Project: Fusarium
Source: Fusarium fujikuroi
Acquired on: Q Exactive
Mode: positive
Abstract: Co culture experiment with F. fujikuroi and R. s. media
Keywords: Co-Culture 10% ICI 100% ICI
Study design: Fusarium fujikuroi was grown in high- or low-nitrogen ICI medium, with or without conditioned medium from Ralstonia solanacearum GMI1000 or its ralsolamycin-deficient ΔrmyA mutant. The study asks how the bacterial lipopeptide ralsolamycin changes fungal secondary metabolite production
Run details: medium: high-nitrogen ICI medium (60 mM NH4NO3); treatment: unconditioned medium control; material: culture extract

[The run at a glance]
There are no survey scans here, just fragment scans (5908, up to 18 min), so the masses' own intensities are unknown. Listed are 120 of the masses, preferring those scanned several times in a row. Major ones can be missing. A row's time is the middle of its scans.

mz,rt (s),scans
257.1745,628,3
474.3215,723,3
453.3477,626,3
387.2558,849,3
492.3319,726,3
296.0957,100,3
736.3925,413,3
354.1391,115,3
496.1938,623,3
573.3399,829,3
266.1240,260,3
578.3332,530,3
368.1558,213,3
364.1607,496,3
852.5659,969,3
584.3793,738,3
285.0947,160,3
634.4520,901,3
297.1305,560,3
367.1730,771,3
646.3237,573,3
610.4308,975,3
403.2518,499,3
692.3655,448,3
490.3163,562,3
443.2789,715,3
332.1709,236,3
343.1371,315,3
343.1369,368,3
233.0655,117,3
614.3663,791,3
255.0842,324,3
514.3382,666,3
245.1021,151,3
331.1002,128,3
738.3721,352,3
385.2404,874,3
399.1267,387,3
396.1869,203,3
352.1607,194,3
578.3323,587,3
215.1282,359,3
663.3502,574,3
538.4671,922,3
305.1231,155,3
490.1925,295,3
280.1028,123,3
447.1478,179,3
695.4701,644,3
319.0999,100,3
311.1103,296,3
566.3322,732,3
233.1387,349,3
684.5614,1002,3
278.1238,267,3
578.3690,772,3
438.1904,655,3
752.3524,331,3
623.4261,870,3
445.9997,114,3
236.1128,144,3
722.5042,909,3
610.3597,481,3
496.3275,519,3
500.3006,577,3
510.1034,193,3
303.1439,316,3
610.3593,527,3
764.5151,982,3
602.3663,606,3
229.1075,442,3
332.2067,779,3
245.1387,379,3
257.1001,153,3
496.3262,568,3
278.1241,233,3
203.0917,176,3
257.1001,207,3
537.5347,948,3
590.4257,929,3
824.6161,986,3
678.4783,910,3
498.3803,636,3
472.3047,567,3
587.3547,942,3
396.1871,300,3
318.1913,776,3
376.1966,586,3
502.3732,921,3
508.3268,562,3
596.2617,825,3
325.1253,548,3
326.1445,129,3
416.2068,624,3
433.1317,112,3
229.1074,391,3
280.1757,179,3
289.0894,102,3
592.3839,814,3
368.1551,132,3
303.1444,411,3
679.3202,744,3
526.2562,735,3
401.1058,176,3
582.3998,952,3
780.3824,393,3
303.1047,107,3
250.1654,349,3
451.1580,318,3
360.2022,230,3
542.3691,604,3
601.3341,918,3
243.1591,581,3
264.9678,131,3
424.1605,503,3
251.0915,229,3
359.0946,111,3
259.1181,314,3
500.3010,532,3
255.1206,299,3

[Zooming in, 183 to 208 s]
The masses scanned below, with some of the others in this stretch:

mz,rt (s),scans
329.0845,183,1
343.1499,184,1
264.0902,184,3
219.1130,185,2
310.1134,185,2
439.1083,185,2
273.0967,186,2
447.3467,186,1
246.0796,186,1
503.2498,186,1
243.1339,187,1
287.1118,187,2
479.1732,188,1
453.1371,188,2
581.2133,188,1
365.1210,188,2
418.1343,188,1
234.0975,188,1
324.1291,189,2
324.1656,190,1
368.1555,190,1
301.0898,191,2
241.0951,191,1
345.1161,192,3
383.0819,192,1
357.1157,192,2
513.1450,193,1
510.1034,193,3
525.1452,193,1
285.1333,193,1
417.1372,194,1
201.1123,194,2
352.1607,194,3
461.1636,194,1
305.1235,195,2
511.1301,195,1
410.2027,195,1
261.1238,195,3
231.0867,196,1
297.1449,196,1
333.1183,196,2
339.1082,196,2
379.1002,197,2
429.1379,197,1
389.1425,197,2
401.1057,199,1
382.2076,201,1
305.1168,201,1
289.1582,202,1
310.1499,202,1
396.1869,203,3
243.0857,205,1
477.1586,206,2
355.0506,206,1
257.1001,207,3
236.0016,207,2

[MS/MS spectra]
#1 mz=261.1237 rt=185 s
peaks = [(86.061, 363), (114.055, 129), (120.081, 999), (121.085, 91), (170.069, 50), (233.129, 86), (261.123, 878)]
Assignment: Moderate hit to cyclo(Phe-4-Hyp), c1ccc(CC2NC(=O)C3CC(O)CN3C2=O)cc1; C14H16N2O3 as [M+H]+. The formula is firmer than the structure. Ambiguous: cyclo(-L-Phe-D-6-Hyp) (O=C1C(Cc2ccccc2)NC(=O)C2(O)CCCN12) fits too. Compound class: Organic acids and derivatives / Carboxylic acids and derivatives.
Peak formulas, by exact mass:
  m/z 261.123 C14H17N2O3+ (precursor)
  m/z 233.129 C13H17N2O2+ loss of CO
  m/z 120.081 C8H10N+ loss of C6H7NO3
  m/z 114.055 C5H8NO2+ loss of C9H9NO

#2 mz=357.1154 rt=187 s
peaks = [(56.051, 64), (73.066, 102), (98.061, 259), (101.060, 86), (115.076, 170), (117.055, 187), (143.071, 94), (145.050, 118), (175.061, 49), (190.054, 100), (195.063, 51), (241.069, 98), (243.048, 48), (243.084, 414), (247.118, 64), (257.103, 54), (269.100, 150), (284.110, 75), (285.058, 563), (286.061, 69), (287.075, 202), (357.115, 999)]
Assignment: Fragments with one fitting formula: 117.055 C5H9O3+, 101.060 C5H9O2+, 98.061 C5H8NO+, 73.066 C4H9O+.

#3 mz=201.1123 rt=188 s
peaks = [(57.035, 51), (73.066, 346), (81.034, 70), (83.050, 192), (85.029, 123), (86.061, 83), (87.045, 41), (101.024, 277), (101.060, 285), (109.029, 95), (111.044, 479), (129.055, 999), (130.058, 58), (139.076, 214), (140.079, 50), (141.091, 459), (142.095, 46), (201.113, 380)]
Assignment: Ion formula C10H17O4+; adduct and structure open.
Peak formulas, by exact mass:
  m/z 141.091 C8H13O2+ loss of C2H4O2
  m/z 139.076 C8H11O2+ loss of C2H6O2
  m/z 129.055 C6H9O3+ loss of C4H8O
  m/z 111.044 C6H7O2+ loss of C4H10O2
  m/z 109.029 C6H5O2+
  m/z 101.060 C5H9O2+ loss of C5H8O2
  m/z 101.024 C4H5O3+ loss of C6H12O
  m/z 87.045 C4H7O2+ loss of C6H10O2
  m/z 85.029 C4H5O2+ loss of C6H12O2
  m/z 83.050 C5H7O+ loss of C5H10O3
  m/z 81.034 C5H5O+ loss of C5H12O3
  m/z 73.066 C4H9O+ loss of C6H8O3
  m/z 57.035 C3H5O+ loss of C7H12O3

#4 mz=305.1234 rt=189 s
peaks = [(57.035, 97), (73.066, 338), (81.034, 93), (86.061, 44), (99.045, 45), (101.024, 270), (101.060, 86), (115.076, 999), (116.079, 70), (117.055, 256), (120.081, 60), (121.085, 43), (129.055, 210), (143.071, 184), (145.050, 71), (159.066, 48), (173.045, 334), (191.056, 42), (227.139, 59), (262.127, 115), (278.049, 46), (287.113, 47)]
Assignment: Best ion formula, uncertain: C13H21O8+. This ion alone may not settle the call.
Peak formulas, by exact mass:
  m/z 287.113 C13H19O7+ loss of H2O
  m/z 191.056 C7H11O6+ loss of C6H10O2
  m/z 173.045 C7H9O5+ loss of C6H12O3
  m/z 159.066 C7H11O4+ loss of C6H10O4
  m/z 145.050 C6H9O4+ loss of C7H12O4
  m/z 129.055 C6H9O3+ loss of C7H12O5
  m/z 117.055 C5H9O3+ loss of C8H12O5
  m/z 115.076 C6H11O2+ loss of C7H10O6
  m/z 101.060 C5H9O2+
  m/z 101.024 C4H5O3+
  m/z 99.045 C5H7O2+
  m/z 81.034 C5H5O+
  m/z 73.066 C4H9O+
  m/z 57.035 C3H5O+

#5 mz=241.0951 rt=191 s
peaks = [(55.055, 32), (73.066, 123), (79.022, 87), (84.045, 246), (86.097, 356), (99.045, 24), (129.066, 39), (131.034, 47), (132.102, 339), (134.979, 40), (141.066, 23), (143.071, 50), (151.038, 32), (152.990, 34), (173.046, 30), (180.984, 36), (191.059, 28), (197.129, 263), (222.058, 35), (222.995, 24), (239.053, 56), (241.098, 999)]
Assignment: Fragments with one fitting formula: 141.066 C6H9N2O2+, 129.066 C5H9N2O2+, 99.045 C5H7O2+, 86.097 C5H12N+, 84.045 C4H6NO+, 73.066 C4H9O+. Often a marker: 86.097 (leucine or isoleucine immonium), 84.045 (glutamate or glutamine fragment); isomers are possible.

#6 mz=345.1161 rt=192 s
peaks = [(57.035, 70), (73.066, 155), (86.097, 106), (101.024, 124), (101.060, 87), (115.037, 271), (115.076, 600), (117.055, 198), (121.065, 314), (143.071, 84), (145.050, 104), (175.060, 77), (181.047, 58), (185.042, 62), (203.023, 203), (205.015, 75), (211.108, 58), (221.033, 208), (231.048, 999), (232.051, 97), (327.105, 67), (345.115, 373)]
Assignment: Fragments with one fitting formula: 121.065 C8H9O+, 117.055 C5H9O3+, 101.060 C5H9O2+, 101.024 C4H5O3+, 86.097 C5H12N+, 73.066 C4H9O+, 57.035 C3H5O+.

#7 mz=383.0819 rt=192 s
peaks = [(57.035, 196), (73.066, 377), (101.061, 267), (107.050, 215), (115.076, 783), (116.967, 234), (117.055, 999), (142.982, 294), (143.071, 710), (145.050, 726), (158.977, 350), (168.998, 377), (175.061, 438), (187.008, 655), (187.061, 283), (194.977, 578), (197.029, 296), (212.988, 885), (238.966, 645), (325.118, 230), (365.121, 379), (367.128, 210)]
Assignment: Fragments with one fitting formula: 117.055 C5H9O3+, 107.050 C7H7O+, 101.061 C5H9O2+, 73.066 C4H9O+.

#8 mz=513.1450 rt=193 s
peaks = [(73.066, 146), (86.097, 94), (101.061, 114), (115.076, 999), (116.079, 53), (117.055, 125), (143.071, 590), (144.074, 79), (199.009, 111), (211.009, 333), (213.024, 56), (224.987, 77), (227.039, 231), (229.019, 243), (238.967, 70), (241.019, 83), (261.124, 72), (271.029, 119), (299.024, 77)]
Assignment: Best ion formula, uncertain: C26H27Cl2N4O3+.
Peak formulas, by exact mass:
  m/z 261.124 C14H17N2O3+
  m/z 241.019 C12H11Cl2O+
  m/z 238.967 C11H5Cl2O2+
  m/z 229.019 C11H11Cl2O+
  m/z 227.039 C12H13Cl2+
  m/z 224.987 C11H7Cl2O+
  m/z 213.024 C11H11Cl2+
  m/z 211.009 C11H9Cl2+
  m/z 199.009 C10H9Cl2+
  m/z 117.055 C5H9O3+
  m/z 115.076 C6H11O2+
  m/z 101.061 C5H9O2+
  m/z 86.097 C5H12N+
  m/z 73.066 C4H9O+

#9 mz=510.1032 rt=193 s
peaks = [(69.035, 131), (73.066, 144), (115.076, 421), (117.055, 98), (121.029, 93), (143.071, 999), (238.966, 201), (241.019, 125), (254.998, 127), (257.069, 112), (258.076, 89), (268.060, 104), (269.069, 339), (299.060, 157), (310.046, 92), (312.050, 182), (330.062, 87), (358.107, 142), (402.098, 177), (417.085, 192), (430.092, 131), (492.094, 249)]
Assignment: Neutral losses: H2O to 492.094. Formula candidates: C20H25NNaO11S+ 0.75; C26H24NO6S2+ 0.22. The first would be C20H25NO11S as [M+Na]+. Under C20H25NNaO11S+: fragment formulas: 492.094 C20H23NNaO10S+, 312.050 C14H11NNaO6+, 310.046 C6H16NO11S+, 269.069 C9H17O7S+, 268.060 C13H11NNaO4+, 257.069 C8H17O7S+, 241.019 C6H9O10+, 121.029 C7H5O2+, 117.055 C5H9O3+, 115.076 C6H11O2+, 73.066 C4H9O+, 69.035 C4H5O+.

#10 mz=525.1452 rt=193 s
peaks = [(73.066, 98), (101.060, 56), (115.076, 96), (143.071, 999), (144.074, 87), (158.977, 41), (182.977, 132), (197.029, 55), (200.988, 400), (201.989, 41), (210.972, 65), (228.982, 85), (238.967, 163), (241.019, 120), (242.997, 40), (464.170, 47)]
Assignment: Fragments with one fitting formula: 101.060 C5H9O2+, 73.066 C4H9O+.

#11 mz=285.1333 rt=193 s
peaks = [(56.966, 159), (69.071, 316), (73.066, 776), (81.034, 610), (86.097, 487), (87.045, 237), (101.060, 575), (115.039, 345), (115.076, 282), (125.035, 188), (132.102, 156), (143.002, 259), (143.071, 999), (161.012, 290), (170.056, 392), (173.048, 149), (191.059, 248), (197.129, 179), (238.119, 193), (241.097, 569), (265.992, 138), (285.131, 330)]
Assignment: Possibly a dimer of the ion at 143.071. Fragments with one fitting formula: 125.035 C5H5N2O2+, 115.039 C5H7O3+, 101.060 C5H9O2+, 87.045 C4H7O2+, 86.097 C5H12N+, 81.034 C5H5O+, 73.066 C4H9O+, 69.071 C5H9+. Often a marker: 86.097 (leucine or isoleucine immonium); isomers are possible.

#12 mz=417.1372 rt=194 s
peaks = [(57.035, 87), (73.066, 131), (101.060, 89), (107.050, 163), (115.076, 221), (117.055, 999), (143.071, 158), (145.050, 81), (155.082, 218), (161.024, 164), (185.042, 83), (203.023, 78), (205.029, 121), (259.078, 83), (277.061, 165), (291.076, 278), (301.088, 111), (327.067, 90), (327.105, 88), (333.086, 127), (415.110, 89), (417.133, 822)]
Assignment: Fragments with one fitting formula: 117.055 C5H9O3+, 107.050 C7H7O+, 101.060 C5H9O2+, 73.066 C4H9O+.

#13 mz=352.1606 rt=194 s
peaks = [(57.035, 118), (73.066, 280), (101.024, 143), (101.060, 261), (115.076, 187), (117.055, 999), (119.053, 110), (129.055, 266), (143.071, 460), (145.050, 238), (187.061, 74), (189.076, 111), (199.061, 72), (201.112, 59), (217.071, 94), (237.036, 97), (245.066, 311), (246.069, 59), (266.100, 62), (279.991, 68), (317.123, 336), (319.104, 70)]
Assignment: Fragments with one fitting formula: 129.055 C6H9O3+, 117.055 C5H9O3+, 115.076 C6H11O2+, 101.060 C5H9O2+, 101.024 C4H5O3+, 73.066 C4H9O+.

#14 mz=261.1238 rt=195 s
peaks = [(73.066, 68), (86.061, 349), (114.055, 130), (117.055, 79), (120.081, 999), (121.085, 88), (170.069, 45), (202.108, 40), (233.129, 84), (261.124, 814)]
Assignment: Ion formula C14H17N2O3+; adduct and structure open. Class: Carboxylic acids and derivatives.
Peak formulas, by exact mass:
  m/z 261.124 C14H17N2O3+ (precursor)
  m/z 233.129 C13H17N2O2+ loss of CO
  m/z 120.081 C8H10N+ loss of C6H7NO3
  m/z 117.055 C5H9O3+ loss of C9H8N2
  m/z 114.055 C5H8NO2+ loss of C9H9NO
  m/z 86.061 C4H8NO+ loss of C10H9NO2
  m/z 73.066 C4H9O+ loss of C10H8N2O2

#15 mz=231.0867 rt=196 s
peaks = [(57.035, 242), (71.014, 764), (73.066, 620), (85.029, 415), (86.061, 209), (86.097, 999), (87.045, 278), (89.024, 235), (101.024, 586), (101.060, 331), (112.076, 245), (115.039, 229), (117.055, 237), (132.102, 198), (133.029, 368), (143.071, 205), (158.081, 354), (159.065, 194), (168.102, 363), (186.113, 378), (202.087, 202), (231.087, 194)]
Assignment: Neutral losses: C6H10O4 to 85.029. Fragments with one fitting formula: 117.055 C5H9O3+, 115.039 C5H7O3+, 112.076 C6H10NO+, 101.060 C5H9O2+, 101.024 C4H5O3+, 89.024 C3H5O3+, 87.045 C4H7O2+, 86.061 C4H8NO+, 85.029 C4H5O2+, 73.066 C4H9O+, 71.014 C3H3O2+, 57.035 C3H5O+.

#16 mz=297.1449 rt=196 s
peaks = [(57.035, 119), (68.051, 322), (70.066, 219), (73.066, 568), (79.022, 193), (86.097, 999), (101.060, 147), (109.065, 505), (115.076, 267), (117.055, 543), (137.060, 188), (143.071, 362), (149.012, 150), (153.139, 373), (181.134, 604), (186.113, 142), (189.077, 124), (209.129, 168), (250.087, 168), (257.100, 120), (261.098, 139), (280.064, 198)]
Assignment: Fragments with one fitting formula: 153.139 C9H17N2+, 117.055 C5H9O3+, 115.076 C6H11O2+, 109.065 C7H9O+, 101.060 C5H9O2+, 86.097 C5H12N+, 73.066 C4H9O+, 70.066 C4H8N+, 68.051 C4H6N+. Often a marker: 86.097 (leucine or isoleucine immonium), 70.066 (proline immonium); isomers are possible. Formula candidates: C14H21N2O5+ 0.12.

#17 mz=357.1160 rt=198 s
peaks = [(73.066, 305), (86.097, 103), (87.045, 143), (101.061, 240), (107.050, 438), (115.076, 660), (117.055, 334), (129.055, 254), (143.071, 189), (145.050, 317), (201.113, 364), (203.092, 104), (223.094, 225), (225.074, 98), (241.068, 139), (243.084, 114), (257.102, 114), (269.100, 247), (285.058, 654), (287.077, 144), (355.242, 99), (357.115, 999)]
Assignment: Neutral losses: C5H8O4 to 225.074. Fragments with one fitting formula: 129.055 C6H9O3+, 117.055 C5H9O3+, 107.050 C7H7O+, 101.061 C5H9O2+, 87.045 C4H7O2+, 86.097 C5H12N+, 73.066 C4H9O+. Often a marker: 86.097 (leucine or isoleucine immonium); isomers are possible.

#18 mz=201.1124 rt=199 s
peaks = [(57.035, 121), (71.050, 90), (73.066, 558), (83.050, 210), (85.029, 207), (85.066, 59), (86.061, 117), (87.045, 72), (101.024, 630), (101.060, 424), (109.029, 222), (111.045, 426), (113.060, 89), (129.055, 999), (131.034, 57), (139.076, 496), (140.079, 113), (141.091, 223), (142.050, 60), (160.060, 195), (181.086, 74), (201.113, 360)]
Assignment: Ion formula C10H17O4+; adduct and structure open.
Peak formulas, by exact mass:
  m/z 201.113 C10H17O4+ (precursor)
  m/z 141.091 C8H13O2+ loss of C2H4O2
  m/z 139.076 C8H11O2+ loss of C2H6O2
  m/z 131.034 C5H7O4+ loss of C5H10
  m/z 129.055 C6H9O3+ loss of C4H8O
  m/z 113.060 C6H9O2+ loss of C4H8O2
  m/z 111.045 C6H7O2+ loss of C4H10O2
  m/z 109.029 C6H5O2+
  m/z 101.060 C5H9O2+ loss of C5H8O2
  m/z 101.024 C4H5O3+ loss of C6H12O
  m/z 87.045 C4H7O2+ loss of C6H10O2
  m/z 85.066 C5H9O+ loss of C5H8O3
  m/z 85.029 C4H5O2+ loss of C6H12O2
  m/z 83.050 C5H7O+ loss of C5H10O3
  m/z 73.066 C4H9O+ loss of C6H8O3
  m/z 71.050 C4H7O+ loss of C6H10O3
  m/z 57.035 C3H5O+ loss of C7H12O3
Candidates for C10H16O4 [M+H]+, with the chance of each:
  1,6-dioxacyclododecane-7,12-dione, O=C1CCCCC(=O)OCCCCO1, p=0.10
  none of these, p=0.90

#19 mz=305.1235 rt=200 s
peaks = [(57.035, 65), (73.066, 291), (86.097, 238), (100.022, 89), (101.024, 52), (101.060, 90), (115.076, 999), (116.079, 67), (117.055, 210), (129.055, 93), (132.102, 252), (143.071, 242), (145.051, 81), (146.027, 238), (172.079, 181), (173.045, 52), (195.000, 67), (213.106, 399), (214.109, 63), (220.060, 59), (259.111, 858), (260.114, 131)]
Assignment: Fragments with one fitting formula: 117.055 C5H9O3+, 101.060 C5H9O2+, 101.024 C4H5O3+, 86.097 C5H12N+, 73.066 C4H9O+, 57.035 C3H5O+. Often a marker: 86.097 (leucine or isoleucine immonium); isomers are possible.

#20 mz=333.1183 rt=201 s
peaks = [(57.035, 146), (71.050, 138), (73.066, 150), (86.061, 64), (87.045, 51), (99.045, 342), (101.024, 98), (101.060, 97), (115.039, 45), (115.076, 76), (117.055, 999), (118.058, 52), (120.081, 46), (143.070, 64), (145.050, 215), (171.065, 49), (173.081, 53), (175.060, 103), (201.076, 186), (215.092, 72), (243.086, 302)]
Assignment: Best formula C14H20O9 as [M+H]+; not identified further.
Peak formulas, by exact mass:
  m/z 243.086 C11H15O6+ loss of C3H6O3
  m/z 215.092 C10H15O5+ loss of C4H6O4
  m/z 201.076 C9H13O5+ loss of C5H8O4
  m/z 175.060 C7H11O5+ loss of C7H10O4
  m/z 173.081 C8H13O4+ loss of C6H8O5
  m/z 171.065 C8H11O4+ loss of C6H10O5
  m/z 145.050 C6H9O4+ loss of C8H12O5
  m/z 117.055 C5H9O3+
  m/z 115.076 C6H11O2+
  m/z 115.039 C5H7O3+
  m/z 101.060 C5H9O2+
  m/z 101.024 C4H5O3+
  m/z 99.045 C5H7O2+
  m/z 87.045 C4H7O2+
  m/z 73.066 C4H9O+
  m/z 71.050 C4H7O+
  m/z 57.035 C3H5O+

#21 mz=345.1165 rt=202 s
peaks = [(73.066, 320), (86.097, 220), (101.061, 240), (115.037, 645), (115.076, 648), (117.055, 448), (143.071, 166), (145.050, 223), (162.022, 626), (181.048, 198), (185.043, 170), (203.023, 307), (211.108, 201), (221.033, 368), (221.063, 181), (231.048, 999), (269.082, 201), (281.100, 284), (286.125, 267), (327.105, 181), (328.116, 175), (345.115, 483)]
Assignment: Fragments with one fitting formula: 117.055 C5H9O3+, 101.061 C5H9O2+, 86.097 C5H12N+, 73.066 C4H9O+. Often a marker: 86.097 (leucine or isoleucine immonium); isomers are possible.

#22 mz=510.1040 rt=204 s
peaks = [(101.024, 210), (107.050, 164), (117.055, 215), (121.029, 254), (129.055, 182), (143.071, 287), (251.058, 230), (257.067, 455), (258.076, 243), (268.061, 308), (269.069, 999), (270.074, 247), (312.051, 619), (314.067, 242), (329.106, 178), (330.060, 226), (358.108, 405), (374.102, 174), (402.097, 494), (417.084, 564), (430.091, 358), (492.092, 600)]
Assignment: Formula candidates: C25H20NO11+ 0.69. Under C25H20NO11+: assigned product ions: 492.092 C25H18NO10+, 417.084 C20H17O10+, 402.097 C23H16NO6+, 374.102 C22H16NO5+, 358.108 C22H16NO4+, 330.060 C16H12NO7+, 314.067 C16H12NO6+, 312.051 C16H10NO6+, 268.061 C15H10NO4+, 258.076 C14H12NO4+, 257.067 C11H13O7+, 129.055 C6H9O3+, 121.029 C7H5O2+, 117.055 C5H9O3+, 107.050 C7H7O+, 101.024 C4H5O3+.

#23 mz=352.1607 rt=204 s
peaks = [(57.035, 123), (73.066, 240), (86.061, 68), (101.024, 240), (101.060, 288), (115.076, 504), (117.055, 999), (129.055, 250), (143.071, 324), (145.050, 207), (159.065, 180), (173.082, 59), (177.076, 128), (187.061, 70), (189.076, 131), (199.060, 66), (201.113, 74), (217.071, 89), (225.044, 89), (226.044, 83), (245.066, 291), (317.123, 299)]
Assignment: Formula candidates: C14H26NO9+ 0.65. Under C14H26NO9+: assigned product ions: 317.123 C14H21O8+, 217.071 C9H13O6+, 201.113 C10H17O4+, 189.076 C8H13O5+, 187.061 C8H11O5+, 177.076 C7H13O5+, 173.082 C8H13O4+, 159.065 C7H11O4+, 145.050 C6H9O4+, 129.055 C6H9O3+, 117.055 C5H9O3+, 115.076 C6H11O2+, 101.060 C5H9O2+, 101.024 C4H5O3+, 73.066 C4H9O+, 57.035 C3H5O+.

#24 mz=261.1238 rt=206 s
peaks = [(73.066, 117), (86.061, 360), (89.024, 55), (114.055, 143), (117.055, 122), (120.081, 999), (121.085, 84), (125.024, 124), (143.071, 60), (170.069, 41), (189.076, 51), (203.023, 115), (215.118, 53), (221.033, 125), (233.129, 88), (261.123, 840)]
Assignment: Likely formula C14H16N2O3 ([M+H]+, ion C14H17N2O3+). Class: Carboxylic acids and derivatives.
Peak formulas, by exact mass:
  m/z 261.123 C14H17N2O3+ (precursor)
  m/z 233.129 C13H17N2O2+ loss of CO
  m/z 215.118 C13H15N2O+ loss of CH2O2
  m/z 125.024 C6H5O3+ loss of C8H12N2
  m/z 120.081 C8H10N+ loss of C6H7NO3
  m/z 117.055 C5H9O3+ loss of C9H8N2
  m/z 114.055 C5H8NO2+ loss of C9H9NO
  m/z 89.024 C3H5O3+ loss of C11H12N2
  m/z 86.061 C4H8NO+ loss of C10H9NO2
  m/z 73.066 C4H9O+ loss of C10H8N2O2
Candidates for C14H16N2O3 [M+H]+, with the chance of each:
  cyclo(Phe-4-Hyp), O=C1C(Cc2ccccc2)N=C(O)C2CC(O)CN12, p=0.21
  cyclo(-L-Phe-D-6-Hyp), O=C1C(Cc2ccccc2)N=C(O)C2(O)CCCN12, p=0.16
  none of these, p=0.63

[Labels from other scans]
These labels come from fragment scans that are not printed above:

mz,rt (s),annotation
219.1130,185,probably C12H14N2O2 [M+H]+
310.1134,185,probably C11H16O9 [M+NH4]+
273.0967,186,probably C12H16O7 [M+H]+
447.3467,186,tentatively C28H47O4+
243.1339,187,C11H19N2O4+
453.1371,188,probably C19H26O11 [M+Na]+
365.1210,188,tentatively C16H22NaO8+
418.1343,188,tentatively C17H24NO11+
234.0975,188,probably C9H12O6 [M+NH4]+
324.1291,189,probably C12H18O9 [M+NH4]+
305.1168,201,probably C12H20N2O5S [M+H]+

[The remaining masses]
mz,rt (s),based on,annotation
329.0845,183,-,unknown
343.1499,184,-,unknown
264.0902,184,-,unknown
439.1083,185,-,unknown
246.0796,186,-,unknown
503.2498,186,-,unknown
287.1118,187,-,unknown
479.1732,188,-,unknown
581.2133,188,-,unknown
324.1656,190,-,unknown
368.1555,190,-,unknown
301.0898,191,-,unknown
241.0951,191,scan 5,unknown
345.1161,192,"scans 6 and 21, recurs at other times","unknown (perhaps background, or a peak's tail)"
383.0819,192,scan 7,unknown
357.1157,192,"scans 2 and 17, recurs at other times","unknown (perhaps background, or a peak's tail)"
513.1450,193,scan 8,tentatively C26H27Cl2N4O3+
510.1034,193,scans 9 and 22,unknown
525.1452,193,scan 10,unknown
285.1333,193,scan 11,unknown
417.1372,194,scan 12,unknown
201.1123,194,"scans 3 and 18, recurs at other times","C10H17O4+ (perhaps background, or a peak's tail)"
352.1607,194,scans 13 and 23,unknown
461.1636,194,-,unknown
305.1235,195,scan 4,tentatively C13H21O8+
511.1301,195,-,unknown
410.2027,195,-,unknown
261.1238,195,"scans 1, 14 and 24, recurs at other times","tentatively cyclo(Phe-4-Hyp) or an isomer, C14H16N2O3 [M+H]+ (perhaps background, or a peak's tail)"
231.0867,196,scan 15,unknown
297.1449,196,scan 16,unknown
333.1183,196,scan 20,probably C14H20O9 [M+H]+
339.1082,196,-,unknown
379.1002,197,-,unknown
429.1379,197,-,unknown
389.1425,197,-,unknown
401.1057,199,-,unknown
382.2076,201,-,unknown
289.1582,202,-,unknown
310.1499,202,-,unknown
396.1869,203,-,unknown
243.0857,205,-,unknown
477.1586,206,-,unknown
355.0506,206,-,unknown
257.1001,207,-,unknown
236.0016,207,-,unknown